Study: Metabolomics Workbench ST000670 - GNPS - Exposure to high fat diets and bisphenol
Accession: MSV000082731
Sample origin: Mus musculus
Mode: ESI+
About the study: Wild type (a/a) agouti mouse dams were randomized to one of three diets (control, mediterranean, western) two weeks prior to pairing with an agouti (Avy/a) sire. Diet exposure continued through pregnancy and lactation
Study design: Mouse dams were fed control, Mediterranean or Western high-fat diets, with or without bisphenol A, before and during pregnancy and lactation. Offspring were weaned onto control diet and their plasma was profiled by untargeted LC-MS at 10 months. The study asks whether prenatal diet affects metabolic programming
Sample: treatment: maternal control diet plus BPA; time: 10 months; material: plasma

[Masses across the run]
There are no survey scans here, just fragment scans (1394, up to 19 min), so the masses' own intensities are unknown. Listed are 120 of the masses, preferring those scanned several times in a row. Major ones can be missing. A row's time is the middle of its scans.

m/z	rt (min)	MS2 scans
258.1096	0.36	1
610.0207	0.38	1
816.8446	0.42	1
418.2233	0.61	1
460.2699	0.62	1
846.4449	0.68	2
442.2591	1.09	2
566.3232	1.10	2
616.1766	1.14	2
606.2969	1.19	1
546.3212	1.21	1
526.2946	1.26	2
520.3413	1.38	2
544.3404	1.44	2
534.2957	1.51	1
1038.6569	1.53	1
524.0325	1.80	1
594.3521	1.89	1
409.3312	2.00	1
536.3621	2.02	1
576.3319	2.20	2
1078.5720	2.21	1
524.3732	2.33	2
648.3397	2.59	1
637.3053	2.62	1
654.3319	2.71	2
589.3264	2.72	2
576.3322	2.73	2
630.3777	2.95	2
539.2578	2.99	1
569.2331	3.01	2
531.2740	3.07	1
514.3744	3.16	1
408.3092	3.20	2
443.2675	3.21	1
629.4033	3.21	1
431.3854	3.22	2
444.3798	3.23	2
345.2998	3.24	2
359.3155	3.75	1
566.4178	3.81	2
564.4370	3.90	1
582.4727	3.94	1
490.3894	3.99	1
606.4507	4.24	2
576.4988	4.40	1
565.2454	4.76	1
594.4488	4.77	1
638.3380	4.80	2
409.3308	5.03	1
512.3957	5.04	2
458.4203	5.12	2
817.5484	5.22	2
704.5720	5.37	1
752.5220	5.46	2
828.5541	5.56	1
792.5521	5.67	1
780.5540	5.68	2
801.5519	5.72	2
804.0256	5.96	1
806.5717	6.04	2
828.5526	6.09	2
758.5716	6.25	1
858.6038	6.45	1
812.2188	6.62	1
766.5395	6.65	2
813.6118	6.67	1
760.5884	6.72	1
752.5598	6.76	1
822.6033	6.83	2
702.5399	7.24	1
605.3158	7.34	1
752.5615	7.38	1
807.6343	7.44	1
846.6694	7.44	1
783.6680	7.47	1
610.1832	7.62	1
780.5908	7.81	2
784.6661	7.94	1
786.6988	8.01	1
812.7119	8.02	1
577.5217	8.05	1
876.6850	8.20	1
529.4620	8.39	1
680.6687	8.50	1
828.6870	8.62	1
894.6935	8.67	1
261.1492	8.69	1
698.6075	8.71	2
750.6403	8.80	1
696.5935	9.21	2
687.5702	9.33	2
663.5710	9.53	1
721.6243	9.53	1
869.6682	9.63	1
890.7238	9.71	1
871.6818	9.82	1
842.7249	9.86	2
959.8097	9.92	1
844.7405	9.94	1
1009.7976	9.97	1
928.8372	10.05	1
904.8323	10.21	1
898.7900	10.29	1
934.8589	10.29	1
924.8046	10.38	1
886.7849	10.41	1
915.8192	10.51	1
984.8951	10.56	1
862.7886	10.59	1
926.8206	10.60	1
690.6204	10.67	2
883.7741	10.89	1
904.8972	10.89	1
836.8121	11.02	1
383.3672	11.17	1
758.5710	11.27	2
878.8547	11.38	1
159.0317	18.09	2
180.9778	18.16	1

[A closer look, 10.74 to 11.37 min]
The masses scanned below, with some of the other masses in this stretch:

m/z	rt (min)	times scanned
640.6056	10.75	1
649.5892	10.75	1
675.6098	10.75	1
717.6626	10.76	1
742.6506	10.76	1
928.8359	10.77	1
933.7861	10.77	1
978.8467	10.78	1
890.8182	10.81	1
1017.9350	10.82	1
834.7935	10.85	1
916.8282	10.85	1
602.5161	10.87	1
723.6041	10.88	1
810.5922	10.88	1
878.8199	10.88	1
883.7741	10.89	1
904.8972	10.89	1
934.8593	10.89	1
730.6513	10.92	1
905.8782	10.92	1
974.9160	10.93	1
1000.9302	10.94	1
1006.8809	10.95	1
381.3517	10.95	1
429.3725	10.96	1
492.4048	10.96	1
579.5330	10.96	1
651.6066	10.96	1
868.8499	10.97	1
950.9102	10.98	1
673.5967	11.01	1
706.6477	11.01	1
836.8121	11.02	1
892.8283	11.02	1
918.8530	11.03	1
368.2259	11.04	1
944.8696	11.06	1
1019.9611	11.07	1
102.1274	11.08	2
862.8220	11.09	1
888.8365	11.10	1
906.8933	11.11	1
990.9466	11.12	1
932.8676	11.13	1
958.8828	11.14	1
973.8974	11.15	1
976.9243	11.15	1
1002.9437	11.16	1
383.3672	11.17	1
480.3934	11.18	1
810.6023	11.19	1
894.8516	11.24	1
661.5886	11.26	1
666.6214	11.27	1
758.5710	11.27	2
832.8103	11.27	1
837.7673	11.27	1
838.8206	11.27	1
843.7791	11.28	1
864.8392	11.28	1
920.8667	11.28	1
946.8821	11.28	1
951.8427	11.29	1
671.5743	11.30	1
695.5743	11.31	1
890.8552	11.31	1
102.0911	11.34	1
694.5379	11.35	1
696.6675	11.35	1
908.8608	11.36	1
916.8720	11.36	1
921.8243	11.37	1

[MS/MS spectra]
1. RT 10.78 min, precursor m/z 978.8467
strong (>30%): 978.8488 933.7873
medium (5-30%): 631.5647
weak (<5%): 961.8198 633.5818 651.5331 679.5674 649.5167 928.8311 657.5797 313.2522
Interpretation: Lipid: TG 60:7 (C63H108O6, [M+NH4]+).
Peak assignments:
- 631.5647 C41H75O4+
- 633.5818 C41H77O4+
- 649.5167 C43H69O4+
- 651.5331 C43H71O4+
- 679.5674 C45H75O4+
- 933.7873 C61H105O6+
- 961.8198 C63H109O6+
- 978.8488 C63H112NO6+ (precursor)

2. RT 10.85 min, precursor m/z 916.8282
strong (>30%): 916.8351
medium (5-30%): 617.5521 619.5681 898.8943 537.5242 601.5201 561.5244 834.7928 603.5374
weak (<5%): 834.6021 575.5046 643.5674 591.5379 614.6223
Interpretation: Ion formula C58H110NO6+; adduct and structure open.
Peak assignments:
- 537.5242 C35H69O3+
- 561.5244 C37H69O3+
- 575.5046 C37H67O4+
- 591.5379 C38H71O4+
- 601.5201 C39H69O4+
- 603.5374 C39H71O4+
- 614.6223 C42H80NO+
- 617.5521 C40H73O4+
- 619.5681 C40H75O4+
- 643.5674 C42H75O4+
- 834.7928 C53H104NO5+
- 916.8351 C58H110NO6+ (precursor)

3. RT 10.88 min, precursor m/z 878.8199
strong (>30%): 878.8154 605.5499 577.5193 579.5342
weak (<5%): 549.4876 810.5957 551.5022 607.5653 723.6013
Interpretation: Level 3: TG 52:1 | C55H104O6 | [M+NH4]+.
Peak assignments:
- 549.4876 C35H65O4+
- 551.5022 C35H67O4+
- 577.5193 C37H69O4+
- 579.5342 C37H71O4+
- 605.5499 C39H73O4+
- 607.5653 C39H75O4+
- 878.8154 C55H108NO6+ (precursor)

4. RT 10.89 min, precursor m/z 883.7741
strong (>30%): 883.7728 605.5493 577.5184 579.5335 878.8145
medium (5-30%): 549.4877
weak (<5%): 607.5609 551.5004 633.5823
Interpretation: Appears at about the same time as scan 3, and the two masses fit one molecule, C55H104O6, as [M+NH4]+ there and [M+Na]+ here. That would make the ion C55H104NaO6+.
Peak assignments:
- 607.5609 C37H76NaO4+
- 883.7728 C55H104NaO6+ (precursor)

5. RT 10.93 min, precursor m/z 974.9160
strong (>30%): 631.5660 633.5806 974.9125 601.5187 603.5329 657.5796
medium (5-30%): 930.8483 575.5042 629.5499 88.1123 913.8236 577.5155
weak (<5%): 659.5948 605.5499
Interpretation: Ion formula C62H120NO6+; adduct and structure open.
Peak assignments:
- 575.5042 C37H67O4+
- 577.5155 C37H69O4+
- 603.5329 C39H71O4+
- 605.5499 C39H73O4+
- 631.5660 C41H75O4+
- 633.5806 C41H77O4+
- 659.5948 C43H79O4+
- 930.8483 C59H112NO6+
- 974.9125 C62H120NO6+ (precursor)

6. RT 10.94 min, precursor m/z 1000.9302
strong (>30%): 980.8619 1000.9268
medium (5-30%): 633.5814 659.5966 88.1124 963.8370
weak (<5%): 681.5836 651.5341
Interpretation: Ion formula probably C64H122NO6+.

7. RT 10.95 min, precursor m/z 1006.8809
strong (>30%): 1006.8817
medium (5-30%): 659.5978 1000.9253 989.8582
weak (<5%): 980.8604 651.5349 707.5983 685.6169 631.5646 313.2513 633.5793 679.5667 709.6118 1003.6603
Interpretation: Ion formula C65H116NO6+; adduct and structure open. Likely class: Glycerolipids.
Peak assignments:
- 313.2513 C22H33O+
- 631.5646 C41H75O4+
- 633.5793 C41H77O4+
- 651.5349 C43H71O4+
- 659.5978 C43H79O4+
- 679.5667 C45H75O4+
- 685.6169 C45H81O4+
- 707.5983 C47H79O4+
- 709.6118 C47H81O4+
- 980.8604 C63H114NO6+
- 989.8582 C65H113O6+
- 1006.8817 C65H116NO6+ (precursor)

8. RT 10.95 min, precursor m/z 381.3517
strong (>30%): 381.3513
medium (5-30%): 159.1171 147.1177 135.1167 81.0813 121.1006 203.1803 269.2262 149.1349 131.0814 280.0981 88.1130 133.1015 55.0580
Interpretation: Ion formula probably C28H45+.
Peak assignments:
- 121.1006 C9H13+
- 133.1015 C10H13+
- 135.1167 C10H15+
- 147.1177 C11H15+
- 159.1171 C12H15+
- 203.1803 C15H23+
- 269.2262 C20H29+
- 381.3513 C28H45+ (precursor)

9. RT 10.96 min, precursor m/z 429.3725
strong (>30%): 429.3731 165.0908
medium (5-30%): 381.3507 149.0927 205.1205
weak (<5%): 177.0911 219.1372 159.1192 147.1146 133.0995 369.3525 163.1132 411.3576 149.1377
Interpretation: Likely formula C29H48O2 ([M+H]+, ion C29H49O2+).
Peak assignments:
- 165.0908 C10H13O2+
- 177.0911 C11H13O2+
- 219.1372 C14H19O2+
- 369.3525 C27H45+
- 381.3507 C28H45+
- 429.3731 C29H49O2+ (precursor)
Structure candidates for C29H48O2 [M+H]+, most likely first:
- CC(=CCCC(C)CCCC1(C)CCc2c(C)c(O)c(C)c(C)c2O1)CCCC(C)C 0.26
- CCC(CCC(C)C1CCC2C3C(=O)C=C4CC(O)CCC4(C)C3CCC12C)C(C)C 0.07
- C=C(C)C(CCC(C)CCCC(C)C)CCC1(C)CCc2c(C)c(O)c(C)c(C)c2O1 0.04
- something else 0.63

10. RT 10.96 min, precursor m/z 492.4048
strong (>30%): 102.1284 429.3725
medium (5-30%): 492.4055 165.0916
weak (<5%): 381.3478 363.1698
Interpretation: Ion formula probably C30H54NO4+. A better scan would help confirm this.
Peak assignments:
- 102.1284 C6H16N+
- 165.0916 C10H13O2+
- 429.3725 C29H49O2+
- 492.4055 C30H54NO4+ (precursor)

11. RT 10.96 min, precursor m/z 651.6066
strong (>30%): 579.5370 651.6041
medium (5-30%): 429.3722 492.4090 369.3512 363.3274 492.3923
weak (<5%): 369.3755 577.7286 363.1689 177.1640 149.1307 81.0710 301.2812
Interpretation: Ion formula probably C45H79O2+. A better scan would help confirm this. Some main peaks are unassigned, so the spectrum may be mixed.

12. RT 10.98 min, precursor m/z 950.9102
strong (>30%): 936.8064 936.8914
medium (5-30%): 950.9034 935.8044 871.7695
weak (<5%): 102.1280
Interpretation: Ion formula probably C60H120NO6+.

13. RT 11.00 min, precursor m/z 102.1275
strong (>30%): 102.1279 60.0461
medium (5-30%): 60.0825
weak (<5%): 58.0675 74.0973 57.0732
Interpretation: Ion formula probably C6H16N+.

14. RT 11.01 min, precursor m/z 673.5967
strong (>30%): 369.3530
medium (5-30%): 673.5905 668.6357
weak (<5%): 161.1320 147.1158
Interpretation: Ion formula probably C47H77O2+. This ion alone may not settle the call.
Peak assignments:
- 369.3530 C27H45+
- 673.5905 C47H77O2+ (precursor)

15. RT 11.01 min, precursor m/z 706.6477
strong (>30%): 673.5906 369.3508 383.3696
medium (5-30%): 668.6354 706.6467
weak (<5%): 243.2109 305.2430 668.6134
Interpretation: cholesteryl ester; CE 21:3; C48H80O2; [M+NH4]+.
Peak assignments:
- 243.2109 C18H27+
- 369.3508 C27H45+
- 383.3696 C28H47+
- 668.6354 C45H82NO2+
- 706.6467 C48H84NO2+ (precursor)

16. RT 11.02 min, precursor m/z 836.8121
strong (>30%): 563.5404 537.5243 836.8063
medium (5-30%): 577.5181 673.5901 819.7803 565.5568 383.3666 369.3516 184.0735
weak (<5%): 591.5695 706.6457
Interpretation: Ion formula probably C53H106NO5+.
Peak assignments:
- 369.3516 C27H45+
- 383.3666 C28H47+
- 537.5243 C35H69O3+
- 563.5404 C37H71O3+
- 565.5568 C37H73O3+
- 591.5695 C39H75O3+
- 819.7803 C53H103O5+
- 836.8063 C53H106NO5+ (precursor)

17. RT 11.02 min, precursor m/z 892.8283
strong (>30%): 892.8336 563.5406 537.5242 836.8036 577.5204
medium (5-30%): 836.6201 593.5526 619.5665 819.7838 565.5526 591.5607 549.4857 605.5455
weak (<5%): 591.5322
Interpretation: Ion formula probably C56H110NO6+.
Peak assignments:
- 537.5242 C35H69O3+
- 549.4857 C35H65O4+
- 563.5406 C37H71O3+
- 565.5526 C37H73O3+
- 577.5204 C37H69O4+
- 591.5322 C38H71O4+
- 593.5526 C38H73O4+
- 619.5665 C40H75O4+
- 819.7838 C53H103O5+
- 836.8036 C53H106NO5+
- 892.8336 C56H110NO6+ (precursor)

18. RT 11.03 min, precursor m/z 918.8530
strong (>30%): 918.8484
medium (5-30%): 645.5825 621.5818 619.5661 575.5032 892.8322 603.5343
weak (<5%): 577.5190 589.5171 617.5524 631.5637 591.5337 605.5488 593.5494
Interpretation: Ion formula C58H112NO6+; adduct and structure open.
Peak assignments:
- 575.5032 C37H67O4+
- 577.5190 C37H69O4+
- 589.5171 C38H69O4+
- 591.5337 C38H71O4+
- 593.5494 C38H73O4+
- 603.5343 C39H71O4+
- 605.5488 C39H73O4+
- 617.5524 C40H73O4+
- 619.5661 C40H75O4+
- 621.5818 C40H77O4+
- 631.5637 C41H75O4+
- 645.5825 C42H77O4+
- 892.8322 C56H110NO6+
- 918.8484 C58H112NO6+ (precursor)

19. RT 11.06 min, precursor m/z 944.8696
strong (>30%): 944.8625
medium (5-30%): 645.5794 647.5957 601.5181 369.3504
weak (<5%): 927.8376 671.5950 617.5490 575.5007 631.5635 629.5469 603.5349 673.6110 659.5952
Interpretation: Lipid: TG 57:3 (C60H110O6, [M+NH4]+).
Peak assignments:
- 369.3504 C27H45+
- 575.5007 C37H67O4+
- 601.5181 C39H69O4+
- 603.5349 C39H71O4+
- 617.5490 C40H73O4+
- 629.5469 C41H73O4+
- 631.5635 C41H75O4+
- 645.5794 C42H77O4+
- 647.5957 C42H79O4+
- 659.5952 C43H79O4+
- 671.5950 C44H79O4+
- 673.6110 C44H81O4+
- 927.8376 C60H111O6+
- 944.8625 C60H114NO6+ (precursor)

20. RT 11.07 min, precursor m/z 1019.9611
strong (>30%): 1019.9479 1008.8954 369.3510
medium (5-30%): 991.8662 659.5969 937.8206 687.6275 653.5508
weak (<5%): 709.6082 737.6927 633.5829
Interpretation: Ion formula probably C72H123O2+. A better scan would help confirm this.

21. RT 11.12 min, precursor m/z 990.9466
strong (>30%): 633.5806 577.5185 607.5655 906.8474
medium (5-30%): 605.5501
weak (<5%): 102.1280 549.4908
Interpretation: Ion formula C63H124NO6+; adduct and structure open.
Peak assignments:
- 577.5185 C37H69O4+
- 605.5501 C39H73O4+
- 607.5655 C39H75O4+
- 633.5806 C41H77O4+
- 906.8474 C57H112NO6+

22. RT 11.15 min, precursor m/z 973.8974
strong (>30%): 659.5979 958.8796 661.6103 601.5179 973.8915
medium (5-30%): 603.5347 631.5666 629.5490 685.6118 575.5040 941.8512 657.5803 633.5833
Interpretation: Ion formula probably C62H118NO6+. The selected precursor is its M+1 isotope peak.

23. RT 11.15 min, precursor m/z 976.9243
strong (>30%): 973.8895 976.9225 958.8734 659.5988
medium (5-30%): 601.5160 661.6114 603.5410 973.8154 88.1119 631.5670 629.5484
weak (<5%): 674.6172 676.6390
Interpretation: Ion formula probably C62H122NO6+. A better scan would help confirm this. Some main peaks are unassigned, so the spectrum may be mixed.

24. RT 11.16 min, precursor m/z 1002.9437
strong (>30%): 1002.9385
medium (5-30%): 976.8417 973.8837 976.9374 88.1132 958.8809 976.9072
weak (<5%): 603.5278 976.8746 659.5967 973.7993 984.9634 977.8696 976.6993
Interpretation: Ion formula probably C64H124NO6+.

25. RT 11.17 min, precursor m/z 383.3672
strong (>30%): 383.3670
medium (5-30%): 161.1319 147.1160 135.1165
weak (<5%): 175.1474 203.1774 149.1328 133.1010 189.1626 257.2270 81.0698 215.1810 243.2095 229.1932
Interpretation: Ion formula C28H47+; adduct and structure open. Likely class: Steroids and steroid derivatives.
Peak assignments:
- 81.0698 C6H9+
- 133.1010 C10H13+
- 135.1165 C10H15+
- 147.1160 C11H15+
- 149.1328 C11H17+
- 161.1319 C12H17+
- 175.1474 C13H19+
- 189.1626 C14H21+
- 215.1810 C16H23+
- 243.2095 C18H27+
- 257.2270 C19H29+
- 383.3670 C28H47+ (precursor)

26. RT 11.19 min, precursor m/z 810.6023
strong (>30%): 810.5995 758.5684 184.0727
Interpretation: Ion formula probably C46H85NO8P+.
Peak assignments:
- 184.0727 C5H15NO4P+
- 758.5684 C42H81NO8P+
- 810.5995 C46H85NO8P+ (precursor)

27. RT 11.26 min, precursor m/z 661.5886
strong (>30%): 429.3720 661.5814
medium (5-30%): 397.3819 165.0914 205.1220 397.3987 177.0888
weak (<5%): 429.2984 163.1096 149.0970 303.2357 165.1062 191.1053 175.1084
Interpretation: Likely the lipid CE 17:0 (C44H78O2, [M+Na]+). This ion alone may not settle the call.
Peak assignments:
- 149.0970 C10H13O+
- 163.1096 C9H16NaO+
- 165.0914 C10H13O2+
- 177.0888 C9H14NaO2+
- 205.1220 C13H17O2+

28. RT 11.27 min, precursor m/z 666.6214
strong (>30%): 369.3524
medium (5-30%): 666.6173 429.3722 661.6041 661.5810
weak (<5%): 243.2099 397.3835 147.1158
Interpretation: [M+NH4]+ of CE 18:2, C45H76O2 (rule-based lipid annotation).
Peak assignments:
- 243.2099 C18H27+
- 369.3524 C27H45+
- 397.3835 C29H49+
- 429.3722 C29H49O2+
- 666.6173 C45H80NO2+ (precursor)

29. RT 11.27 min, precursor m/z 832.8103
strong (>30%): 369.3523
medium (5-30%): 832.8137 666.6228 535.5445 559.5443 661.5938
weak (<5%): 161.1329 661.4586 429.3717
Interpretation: Ion formula probably C54H106NO4+. This ion alone may not settle the call.
Peak assignments:
- 161.1329 C12H17+
- 369.3523 C27H45+
- 535.5445 C36H71O2+
- 559.5443 C38H71O2+
- 832.8137 C54H106NO4+ (precursor)

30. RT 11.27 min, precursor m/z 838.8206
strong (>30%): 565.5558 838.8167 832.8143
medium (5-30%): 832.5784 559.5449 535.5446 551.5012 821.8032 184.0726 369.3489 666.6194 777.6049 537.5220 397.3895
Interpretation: Ion formula probably C53H108NO5+.

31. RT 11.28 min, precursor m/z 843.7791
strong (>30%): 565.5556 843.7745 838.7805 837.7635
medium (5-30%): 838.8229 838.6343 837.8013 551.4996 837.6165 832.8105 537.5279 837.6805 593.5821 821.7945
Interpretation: Ion formula probably C53H104NaO5+. This ion alone may not settle the call.

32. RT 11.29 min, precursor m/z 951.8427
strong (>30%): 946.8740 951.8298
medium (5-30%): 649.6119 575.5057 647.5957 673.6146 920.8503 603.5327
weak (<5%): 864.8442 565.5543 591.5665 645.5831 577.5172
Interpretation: Ion formula C60H112NaO6+; adduct and structure open. This ion alone may not settle the call.

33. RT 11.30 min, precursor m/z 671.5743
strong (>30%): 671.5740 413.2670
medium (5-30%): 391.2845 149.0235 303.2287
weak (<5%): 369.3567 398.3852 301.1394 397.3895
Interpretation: Appears at about the same time as scan 28, and together they fit one molecule, C45H76O2, as [M+NH4]+ there and [M+Na]+ here. That would make the ion C45H76NaO2+.

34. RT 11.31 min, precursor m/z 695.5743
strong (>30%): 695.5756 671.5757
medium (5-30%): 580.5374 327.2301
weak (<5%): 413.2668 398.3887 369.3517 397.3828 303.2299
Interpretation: Likely the lipid CE 20:4 (C47H76O2, [M+Na]+). A better scan would help confirm this.

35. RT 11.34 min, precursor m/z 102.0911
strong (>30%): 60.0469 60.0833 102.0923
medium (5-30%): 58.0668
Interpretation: Ion formula probably C5H12NO+.

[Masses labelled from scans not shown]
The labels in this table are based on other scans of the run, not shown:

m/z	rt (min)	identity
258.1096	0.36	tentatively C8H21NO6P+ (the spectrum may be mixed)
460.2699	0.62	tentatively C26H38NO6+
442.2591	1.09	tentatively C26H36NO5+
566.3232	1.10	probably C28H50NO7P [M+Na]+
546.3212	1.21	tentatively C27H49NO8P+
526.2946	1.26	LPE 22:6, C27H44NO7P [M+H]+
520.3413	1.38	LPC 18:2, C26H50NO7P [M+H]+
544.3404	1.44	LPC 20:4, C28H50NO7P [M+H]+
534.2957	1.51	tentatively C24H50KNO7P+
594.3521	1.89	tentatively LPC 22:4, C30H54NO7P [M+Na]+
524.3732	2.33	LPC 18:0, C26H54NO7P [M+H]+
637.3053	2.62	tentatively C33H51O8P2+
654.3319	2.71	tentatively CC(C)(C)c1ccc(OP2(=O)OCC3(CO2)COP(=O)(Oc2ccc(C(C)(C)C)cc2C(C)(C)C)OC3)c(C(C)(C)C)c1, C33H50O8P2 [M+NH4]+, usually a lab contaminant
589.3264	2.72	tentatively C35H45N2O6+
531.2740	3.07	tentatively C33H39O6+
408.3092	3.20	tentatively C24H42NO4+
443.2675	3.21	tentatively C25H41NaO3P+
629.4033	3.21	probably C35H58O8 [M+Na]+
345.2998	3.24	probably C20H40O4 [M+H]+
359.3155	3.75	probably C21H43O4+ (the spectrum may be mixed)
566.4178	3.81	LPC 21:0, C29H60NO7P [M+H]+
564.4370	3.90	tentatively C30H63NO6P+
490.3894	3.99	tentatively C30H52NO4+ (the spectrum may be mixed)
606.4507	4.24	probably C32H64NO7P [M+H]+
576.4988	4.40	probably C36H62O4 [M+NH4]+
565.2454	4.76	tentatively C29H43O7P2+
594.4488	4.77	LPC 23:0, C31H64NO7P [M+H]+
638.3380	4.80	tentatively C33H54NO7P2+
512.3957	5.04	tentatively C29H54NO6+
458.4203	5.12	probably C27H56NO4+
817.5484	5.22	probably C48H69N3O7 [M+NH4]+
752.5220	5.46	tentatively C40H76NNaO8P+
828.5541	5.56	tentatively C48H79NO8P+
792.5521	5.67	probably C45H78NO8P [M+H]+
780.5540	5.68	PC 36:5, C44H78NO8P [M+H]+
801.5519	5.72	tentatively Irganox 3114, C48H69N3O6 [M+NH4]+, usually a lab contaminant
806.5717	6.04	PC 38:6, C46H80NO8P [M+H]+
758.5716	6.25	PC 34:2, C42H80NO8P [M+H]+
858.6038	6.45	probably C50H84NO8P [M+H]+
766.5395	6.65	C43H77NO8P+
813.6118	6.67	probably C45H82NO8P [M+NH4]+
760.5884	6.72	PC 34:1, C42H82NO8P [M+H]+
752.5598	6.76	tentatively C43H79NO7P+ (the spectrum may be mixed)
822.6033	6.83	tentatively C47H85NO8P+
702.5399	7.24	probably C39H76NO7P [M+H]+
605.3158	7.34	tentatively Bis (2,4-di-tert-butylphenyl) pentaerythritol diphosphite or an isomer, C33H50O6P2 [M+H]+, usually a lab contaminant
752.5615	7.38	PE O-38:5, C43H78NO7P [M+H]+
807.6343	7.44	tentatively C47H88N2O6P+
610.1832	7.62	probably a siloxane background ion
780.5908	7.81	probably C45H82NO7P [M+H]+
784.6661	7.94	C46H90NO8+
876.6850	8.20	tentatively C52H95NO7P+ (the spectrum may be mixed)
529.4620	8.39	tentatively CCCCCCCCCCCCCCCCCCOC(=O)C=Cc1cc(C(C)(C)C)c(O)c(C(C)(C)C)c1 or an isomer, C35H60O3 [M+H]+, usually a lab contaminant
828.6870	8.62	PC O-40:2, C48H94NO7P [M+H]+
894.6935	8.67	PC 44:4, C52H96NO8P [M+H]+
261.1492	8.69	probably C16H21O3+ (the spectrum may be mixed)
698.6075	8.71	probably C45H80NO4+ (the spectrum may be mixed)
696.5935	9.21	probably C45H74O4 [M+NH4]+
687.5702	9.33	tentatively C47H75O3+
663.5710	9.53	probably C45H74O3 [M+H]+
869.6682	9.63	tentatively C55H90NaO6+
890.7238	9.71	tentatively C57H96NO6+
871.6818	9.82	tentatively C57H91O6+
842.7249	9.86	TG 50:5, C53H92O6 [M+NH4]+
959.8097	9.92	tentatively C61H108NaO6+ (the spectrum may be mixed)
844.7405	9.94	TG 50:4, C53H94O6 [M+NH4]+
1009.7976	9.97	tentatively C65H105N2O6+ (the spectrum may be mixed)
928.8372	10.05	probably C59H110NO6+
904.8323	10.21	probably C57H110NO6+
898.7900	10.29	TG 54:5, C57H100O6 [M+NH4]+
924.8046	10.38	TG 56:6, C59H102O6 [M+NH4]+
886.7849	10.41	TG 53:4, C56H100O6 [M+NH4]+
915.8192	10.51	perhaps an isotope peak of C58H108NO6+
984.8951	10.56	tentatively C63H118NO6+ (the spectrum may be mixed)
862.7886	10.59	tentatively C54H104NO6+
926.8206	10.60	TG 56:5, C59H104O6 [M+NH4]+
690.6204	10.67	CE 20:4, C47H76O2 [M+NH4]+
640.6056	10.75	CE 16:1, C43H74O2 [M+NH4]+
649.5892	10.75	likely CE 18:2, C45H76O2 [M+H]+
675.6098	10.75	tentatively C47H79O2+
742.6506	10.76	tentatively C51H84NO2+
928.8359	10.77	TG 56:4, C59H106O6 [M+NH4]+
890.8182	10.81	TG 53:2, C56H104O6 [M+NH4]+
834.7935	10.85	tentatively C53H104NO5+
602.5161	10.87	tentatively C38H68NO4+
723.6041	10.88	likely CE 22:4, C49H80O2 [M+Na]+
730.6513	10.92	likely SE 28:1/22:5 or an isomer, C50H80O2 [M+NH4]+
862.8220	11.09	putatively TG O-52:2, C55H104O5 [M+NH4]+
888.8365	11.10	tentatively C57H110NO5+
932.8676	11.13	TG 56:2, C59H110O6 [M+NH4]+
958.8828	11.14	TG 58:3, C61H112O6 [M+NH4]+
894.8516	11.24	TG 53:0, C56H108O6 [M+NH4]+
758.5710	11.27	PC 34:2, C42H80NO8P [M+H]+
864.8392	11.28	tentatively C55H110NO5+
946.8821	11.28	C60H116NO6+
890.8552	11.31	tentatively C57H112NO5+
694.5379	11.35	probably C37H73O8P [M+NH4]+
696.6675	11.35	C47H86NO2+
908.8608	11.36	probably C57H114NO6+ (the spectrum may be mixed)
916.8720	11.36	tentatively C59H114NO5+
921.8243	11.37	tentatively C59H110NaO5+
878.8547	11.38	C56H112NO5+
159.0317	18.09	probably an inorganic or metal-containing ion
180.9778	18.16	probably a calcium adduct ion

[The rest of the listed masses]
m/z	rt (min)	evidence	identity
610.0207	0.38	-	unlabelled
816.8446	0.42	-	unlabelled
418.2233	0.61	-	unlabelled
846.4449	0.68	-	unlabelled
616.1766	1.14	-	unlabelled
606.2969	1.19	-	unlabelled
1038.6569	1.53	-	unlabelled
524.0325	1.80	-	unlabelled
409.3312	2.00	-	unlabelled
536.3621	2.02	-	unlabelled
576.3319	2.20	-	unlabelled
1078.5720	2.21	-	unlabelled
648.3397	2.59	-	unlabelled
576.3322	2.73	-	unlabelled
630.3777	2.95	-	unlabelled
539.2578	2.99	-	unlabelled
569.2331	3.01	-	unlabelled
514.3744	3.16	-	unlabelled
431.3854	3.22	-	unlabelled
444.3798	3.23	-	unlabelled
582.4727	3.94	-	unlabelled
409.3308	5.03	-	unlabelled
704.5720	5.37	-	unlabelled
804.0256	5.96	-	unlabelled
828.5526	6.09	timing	probably [M+Na]+ of the molecule that gives 806.5717 (PC 38:6)
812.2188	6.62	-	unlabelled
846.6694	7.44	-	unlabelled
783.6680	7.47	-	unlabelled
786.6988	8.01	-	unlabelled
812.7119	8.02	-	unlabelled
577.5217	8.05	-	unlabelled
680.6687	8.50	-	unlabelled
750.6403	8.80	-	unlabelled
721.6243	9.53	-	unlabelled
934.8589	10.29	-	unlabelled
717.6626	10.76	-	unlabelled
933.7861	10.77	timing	probably [M+Na]+ of the molecule that gives 928.8359 (TG 56:4)
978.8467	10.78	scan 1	TG 60:7, C63H108O6 [M+NH4]+
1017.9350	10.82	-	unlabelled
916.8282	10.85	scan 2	C58H110NO6+
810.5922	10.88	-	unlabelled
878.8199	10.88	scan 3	TG 52:1, C55H104O6 [M+NH4]+
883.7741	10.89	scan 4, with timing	probably [M+Na]+ of the molecule that gives 878.8199 (TG 52:1)
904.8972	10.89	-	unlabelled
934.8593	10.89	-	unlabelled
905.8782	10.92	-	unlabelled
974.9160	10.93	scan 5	C62H120NO6+
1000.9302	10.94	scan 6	tentatively C64H122NO6+
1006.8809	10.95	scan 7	C65H116NO6+
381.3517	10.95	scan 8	tentatively C28H45+
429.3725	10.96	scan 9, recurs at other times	probably C29H48O2 [M+H]+ (perhaps background, or a peak's tail)
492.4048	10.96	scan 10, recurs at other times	tentatively C30H54NO4+ (perhaps background, or a peak's tail)
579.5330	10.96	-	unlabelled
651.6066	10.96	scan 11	tentatively C45H79O2+ (the spectrum may be mixed)
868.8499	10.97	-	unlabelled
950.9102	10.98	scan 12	tentatively C60H120NO6+
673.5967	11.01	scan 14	tentatively C47H77O2+
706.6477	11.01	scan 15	CE 21:3, C48H80O2 [M+NH4]+
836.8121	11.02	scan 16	tentatively C53H106NO5+
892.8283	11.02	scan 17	tentatively C56H110NO6+
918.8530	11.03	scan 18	C58H112NO6+
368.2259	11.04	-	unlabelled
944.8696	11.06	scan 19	TG 57:3, C60H110O6 [M+NH4]+
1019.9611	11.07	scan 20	tentatively C72H123O2+
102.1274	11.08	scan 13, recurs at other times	tentatively C6H16N+ (perhaps background, or a peak's tail)
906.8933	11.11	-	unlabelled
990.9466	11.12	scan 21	C63H124NO6+
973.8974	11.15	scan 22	perhaps an isotope peak of C62H118NO6+
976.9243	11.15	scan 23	tentatively C62H122NO6+ (the spectrum may be mixed)
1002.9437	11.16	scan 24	tentatively C64H124NO6+
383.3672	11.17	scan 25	C28H47+
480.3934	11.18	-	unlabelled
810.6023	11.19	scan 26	tentatively C46H85NO8P+
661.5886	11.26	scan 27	likely CE 17:0, C44H78O2 [M+Na]+
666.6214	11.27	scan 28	CE 18:2, C45H76O2 [M+NH4]+
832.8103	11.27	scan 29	tentatively C54H106NO4+
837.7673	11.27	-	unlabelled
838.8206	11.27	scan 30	tentatively C53H108NO5+
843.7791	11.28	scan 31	tentatively C53H104NaO5+
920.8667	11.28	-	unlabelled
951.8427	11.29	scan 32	probably C60H112NaO6+
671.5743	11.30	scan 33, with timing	probably [M+Na]+ of the molecule that gives 666.6214 (CE 18:2)
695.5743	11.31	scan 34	likely CE 20:4, C47H76O2 [M+Na]+
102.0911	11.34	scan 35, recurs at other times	tentatively C5H12NO+ (perhaps background, or a peak's tail)

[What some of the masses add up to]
- At 6.04 min, 2 masses probably come from one molecule, PC 38:6 (C46H80NO8P): 806.5717 [M+H]+ and 828.5526 [M+Na]+.
- At 10.77 min, 2 masses probably come from one molecule, TG 56:4 (C59H106O6): 928.8359 [M+NH4]+ and 933.7861 [M+Na]+.
- At 10.88 min, 2 masses probably come from one molecule, TG 52:1 (C55H104O6): 878.8199 [M+NH4]+ and 883.7741 [M+Na]+.
- At 11.27 min, 2 masses probably come from one molecule, CE 18:2 (C45H76O2): 666.6214 [M+NH4]+ and 671.5743 [M+Na]+.